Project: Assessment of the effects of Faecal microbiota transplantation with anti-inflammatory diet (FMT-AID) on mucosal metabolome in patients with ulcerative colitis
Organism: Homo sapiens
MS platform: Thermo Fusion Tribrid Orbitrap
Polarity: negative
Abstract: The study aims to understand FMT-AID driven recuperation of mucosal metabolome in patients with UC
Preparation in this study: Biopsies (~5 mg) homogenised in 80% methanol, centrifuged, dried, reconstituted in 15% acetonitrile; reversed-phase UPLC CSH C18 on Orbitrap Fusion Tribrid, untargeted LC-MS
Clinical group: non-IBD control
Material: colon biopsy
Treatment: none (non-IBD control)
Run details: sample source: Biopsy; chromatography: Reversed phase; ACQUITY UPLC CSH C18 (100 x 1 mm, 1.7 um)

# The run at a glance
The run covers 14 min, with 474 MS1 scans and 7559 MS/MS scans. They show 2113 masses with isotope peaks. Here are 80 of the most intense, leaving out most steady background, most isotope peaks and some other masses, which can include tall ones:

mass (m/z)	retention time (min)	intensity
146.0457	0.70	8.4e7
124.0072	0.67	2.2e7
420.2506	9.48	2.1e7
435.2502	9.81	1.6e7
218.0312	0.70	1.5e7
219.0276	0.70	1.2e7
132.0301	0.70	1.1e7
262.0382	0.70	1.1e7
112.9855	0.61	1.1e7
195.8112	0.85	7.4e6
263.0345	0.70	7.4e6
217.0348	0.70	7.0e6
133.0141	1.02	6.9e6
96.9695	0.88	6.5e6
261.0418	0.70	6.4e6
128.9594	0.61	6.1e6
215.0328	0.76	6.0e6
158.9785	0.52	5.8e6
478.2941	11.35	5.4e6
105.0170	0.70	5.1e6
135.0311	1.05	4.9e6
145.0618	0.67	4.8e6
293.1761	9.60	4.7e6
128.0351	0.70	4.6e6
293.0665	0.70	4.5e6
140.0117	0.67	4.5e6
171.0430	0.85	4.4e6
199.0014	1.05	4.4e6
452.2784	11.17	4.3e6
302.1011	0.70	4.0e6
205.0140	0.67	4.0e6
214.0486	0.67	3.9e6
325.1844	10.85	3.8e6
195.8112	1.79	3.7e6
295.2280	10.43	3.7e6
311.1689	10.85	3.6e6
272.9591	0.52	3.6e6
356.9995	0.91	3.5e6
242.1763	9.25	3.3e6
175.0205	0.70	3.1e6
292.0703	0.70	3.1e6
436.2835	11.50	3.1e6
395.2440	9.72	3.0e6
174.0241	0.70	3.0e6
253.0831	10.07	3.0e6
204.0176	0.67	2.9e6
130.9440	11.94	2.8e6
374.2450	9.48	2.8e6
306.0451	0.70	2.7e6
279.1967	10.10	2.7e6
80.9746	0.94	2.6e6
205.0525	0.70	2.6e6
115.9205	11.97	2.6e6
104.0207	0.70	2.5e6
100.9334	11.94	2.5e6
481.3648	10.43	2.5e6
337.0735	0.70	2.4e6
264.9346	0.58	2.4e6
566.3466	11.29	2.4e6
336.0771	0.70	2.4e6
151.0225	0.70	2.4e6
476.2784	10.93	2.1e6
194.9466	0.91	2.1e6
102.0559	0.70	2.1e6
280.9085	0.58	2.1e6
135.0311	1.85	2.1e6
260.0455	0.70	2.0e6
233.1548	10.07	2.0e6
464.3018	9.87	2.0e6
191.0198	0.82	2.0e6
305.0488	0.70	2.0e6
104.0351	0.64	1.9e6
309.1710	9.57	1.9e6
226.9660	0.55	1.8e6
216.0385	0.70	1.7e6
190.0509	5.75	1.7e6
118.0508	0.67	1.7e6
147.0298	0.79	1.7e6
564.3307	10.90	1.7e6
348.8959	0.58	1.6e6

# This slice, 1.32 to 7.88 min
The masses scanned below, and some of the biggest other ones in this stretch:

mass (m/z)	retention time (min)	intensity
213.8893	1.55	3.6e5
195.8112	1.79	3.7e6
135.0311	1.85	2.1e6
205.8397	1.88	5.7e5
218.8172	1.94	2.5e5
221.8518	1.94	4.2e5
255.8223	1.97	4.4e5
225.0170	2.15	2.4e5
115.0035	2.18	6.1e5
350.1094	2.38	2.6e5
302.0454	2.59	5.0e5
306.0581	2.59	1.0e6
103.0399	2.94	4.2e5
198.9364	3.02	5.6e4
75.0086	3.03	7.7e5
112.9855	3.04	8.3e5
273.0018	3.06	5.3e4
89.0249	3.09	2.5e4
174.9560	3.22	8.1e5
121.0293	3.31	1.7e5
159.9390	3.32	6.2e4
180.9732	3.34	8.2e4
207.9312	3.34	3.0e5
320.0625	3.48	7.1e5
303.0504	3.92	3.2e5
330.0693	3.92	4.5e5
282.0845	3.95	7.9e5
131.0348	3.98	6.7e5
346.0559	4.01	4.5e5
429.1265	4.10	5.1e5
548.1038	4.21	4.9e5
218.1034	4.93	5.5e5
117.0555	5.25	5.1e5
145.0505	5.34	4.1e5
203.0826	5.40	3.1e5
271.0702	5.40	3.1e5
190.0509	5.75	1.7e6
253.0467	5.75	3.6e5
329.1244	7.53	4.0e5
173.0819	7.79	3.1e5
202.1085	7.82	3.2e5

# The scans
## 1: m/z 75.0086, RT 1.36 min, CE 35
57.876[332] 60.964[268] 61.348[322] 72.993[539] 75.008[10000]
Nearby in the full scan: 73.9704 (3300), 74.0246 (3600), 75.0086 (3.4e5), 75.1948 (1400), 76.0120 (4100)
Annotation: The ion is C2H3O3-. A better scan would help confirm this.

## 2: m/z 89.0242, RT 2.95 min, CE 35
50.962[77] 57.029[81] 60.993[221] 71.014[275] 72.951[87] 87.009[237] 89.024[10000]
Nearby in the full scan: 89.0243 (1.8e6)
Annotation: The ion is C3H5O3-. (p = 0.99).
Annotated peaks:
60.993 CHO3- loss of C2H4
71.014 C3H3O2- loss of H2O
89.024 C3H5O3- (precursor)

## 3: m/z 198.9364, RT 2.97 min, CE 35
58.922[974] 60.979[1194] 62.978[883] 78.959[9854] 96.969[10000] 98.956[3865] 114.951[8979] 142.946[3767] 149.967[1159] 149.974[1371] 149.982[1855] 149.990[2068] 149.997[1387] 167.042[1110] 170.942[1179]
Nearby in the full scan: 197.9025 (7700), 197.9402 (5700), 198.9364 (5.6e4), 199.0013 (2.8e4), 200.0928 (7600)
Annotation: Likely inorganic or metal-containing ion. (p = 0.80)

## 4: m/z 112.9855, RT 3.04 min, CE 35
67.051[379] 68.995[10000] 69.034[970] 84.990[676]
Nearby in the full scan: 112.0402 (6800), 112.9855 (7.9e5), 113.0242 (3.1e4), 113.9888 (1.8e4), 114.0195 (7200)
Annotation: The ion is C2F3O2-. (p = 0.97).
Annotated peaks:
68.995 CF3- loss of CO2
84.990 CF3O- loss of CO

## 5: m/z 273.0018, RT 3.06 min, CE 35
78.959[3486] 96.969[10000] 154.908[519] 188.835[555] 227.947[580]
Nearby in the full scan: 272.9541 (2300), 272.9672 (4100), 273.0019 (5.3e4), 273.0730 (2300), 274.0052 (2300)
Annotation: Likely formula C6H11O10P ([M-H]-, ion C6H10O10P-). (p = 0.85).
Ranked candidates for C6H11O10P [M-H]-:
glucuronic acid 1-phosphate, O=C(O)C1OC(OP(=O)(O)O)C(O)C(O)C1O: 0.37
3-dehydro-gulonic acid 6-phosphate, O=C(O)C(O)C(=O)C(O)C(O)COP(=O)(O)O: 0.04
6-O-phosphono-psicofuranosonic acid, O=C(O)C1(O)OC(COP(=O)(O)O)C(O)C1O: 0.03
other: 0.56
Annotated peaks:
78.959 O3P-
96.969 H2O4P-

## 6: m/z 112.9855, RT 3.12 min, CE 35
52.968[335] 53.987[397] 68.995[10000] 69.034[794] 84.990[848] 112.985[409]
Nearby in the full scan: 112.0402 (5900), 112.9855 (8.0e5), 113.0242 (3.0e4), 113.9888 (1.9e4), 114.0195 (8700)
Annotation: The ion is C2F3O2-. (p = 0.97). Class: Carboxylic acids and derivatives.
Annotated peaks:
68.995 CF3- loss of CO2
84.990 CF3O- loss of CO
112.985 C2F3O2- (precursor)

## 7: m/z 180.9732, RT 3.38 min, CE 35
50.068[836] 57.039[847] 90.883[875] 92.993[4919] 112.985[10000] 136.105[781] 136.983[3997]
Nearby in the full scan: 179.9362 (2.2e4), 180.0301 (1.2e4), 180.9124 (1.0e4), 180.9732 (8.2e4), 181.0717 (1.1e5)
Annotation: Likely inorganic or metal-containing ion. (p = 0.80) The spectrum may be mixed.

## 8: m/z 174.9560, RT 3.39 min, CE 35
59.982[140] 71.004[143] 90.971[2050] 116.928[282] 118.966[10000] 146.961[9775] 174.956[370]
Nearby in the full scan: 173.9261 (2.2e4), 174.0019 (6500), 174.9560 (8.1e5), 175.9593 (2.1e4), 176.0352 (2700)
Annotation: Likely calcium adduct ion: CaC3H3O6-. (p = 0.89)

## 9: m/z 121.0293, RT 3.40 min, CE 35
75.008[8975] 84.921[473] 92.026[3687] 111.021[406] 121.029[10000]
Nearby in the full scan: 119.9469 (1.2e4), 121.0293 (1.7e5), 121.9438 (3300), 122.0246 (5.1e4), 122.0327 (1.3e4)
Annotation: Best ion formula, uncertain: C7H5O2-.

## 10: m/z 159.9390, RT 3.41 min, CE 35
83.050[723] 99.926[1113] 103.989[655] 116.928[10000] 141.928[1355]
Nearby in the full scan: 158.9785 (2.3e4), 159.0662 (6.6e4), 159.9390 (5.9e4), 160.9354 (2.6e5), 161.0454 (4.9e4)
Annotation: Likely inorganic or metal-containing ion. (p = 0.80)

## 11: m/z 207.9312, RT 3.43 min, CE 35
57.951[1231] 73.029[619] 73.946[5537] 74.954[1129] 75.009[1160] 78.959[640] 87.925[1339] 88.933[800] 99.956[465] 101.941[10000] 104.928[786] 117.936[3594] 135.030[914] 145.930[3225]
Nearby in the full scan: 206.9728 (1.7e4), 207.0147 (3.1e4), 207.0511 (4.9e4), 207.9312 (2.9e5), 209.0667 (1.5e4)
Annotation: Likely inorganic or metal-containing ion. (p = 0.80)

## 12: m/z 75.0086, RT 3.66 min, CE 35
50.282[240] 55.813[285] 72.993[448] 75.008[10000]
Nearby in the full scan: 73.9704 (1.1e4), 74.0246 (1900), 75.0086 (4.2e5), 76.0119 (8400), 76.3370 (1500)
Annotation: The ion is C2H3O3-. A better scan would help confirm this.

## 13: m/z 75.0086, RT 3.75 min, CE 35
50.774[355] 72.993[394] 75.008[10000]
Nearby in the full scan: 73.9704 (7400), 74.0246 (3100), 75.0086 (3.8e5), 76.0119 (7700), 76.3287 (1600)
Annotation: The ion is C2H3O3-. A better scan would help confirm this.

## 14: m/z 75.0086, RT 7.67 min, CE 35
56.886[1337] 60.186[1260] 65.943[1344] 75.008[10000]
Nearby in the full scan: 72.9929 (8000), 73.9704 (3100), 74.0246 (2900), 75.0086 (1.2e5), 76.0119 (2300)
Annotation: The ion is C2H3O3-. A better scan would help confirm this.

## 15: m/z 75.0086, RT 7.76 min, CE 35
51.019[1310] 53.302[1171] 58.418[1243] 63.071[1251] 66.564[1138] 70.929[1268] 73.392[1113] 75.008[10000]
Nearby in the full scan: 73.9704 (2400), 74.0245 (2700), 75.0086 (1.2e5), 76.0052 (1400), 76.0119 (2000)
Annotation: The ion is C2H3O3-. A better scan would help confirm this.

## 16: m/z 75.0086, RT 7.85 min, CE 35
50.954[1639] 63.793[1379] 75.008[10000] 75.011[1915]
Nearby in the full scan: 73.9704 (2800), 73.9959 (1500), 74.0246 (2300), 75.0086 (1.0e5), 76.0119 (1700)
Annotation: Best ion formula, uncertain: C2H3O3-. Another ion of the same compound would help confirm this.

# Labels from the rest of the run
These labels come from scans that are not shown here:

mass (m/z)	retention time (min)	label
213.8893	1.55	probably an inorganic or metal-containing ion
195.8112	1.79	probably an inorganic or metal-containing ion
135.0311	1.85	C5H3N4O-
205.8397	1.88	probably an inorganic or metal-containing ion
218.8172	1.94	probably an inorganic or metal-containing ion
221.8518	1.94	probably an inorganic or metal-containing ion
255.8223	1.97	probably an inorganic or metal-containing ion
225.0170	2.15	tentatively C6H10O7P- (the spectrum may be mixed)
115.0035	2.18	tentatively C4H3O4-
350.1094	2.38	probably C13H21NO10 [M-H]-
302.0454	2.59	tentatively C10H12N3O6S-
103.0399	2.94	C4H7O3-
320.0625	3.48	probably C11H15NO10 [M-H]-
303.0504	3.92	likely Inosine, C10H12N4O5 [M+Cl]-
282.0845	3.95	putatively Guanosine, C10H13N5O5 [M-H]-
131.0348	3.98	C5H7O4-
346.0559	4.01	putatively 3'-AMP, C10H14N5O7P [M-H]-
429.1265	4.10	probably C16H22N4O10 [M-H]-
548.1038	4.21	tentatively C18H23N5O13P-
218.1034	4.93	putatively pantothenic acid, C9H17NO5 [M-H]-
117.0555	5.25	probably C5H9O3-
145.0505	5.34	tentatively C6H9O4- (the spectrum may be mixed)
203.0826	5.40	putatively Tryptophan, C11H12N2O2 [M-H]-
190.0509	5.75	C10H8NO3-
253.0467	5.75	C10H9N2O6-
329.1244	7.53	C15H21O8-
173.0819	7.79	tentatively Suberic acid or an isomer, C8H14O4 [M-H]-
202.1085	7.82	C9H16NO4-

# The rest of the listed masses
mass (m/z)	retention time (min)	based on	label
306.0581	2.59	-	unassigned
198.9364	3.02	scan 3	probably an inorganic or metal-containing ion
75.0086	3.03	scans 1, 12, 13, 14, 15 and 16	probably C2H3O3-
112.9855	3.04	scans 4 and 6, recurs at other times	C2F3O2- (perhaps background, or a peak's tail)
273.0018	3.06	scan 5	probably C6H11O10P [M-H]-
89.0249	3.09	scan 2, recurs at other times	C3H5O3- (perhaps background, or a peak's tail)
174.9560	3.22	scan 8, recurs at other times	probably a calcium adduct ion (perhaps background, or a peak's tail)
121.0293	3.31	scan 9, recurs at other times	tentatively C7H5O2- (perhaps background, or a peak's tail)
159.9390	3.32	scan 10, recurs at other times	probably an inorganic or metal-containing ion (perhaps background, or a peak's tail)
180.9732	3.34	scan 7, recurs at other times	probably an inorganic or metal-containing ion (perhaps background, or a peak's tail)
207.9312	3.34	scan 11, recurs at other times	probably an inorganic or metal-containing ion (perhaps background, or a peak's tail)
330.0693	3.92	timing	probably [M+NO3]- of the molecule that gives 303.0504 (likely Inosine)
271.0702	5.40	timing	probably [M-H+HCOONa]- of the molecule that gives 203.0826 (putatively Tryptophan)

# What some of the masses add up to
- At 3.92 min, 2 masses probably come from one molecule, likely Inosine (C10H12N4O5): 303.0504 [M+Cl]- and 330.0693 [M+NO3]-.
- At 5.40 min, 2 masses probably come from one molecule, putatively Tryptophan (C11H12N2O2): 203.0826 [M-H]- and 271.0702 [M-H+HCOONa]-.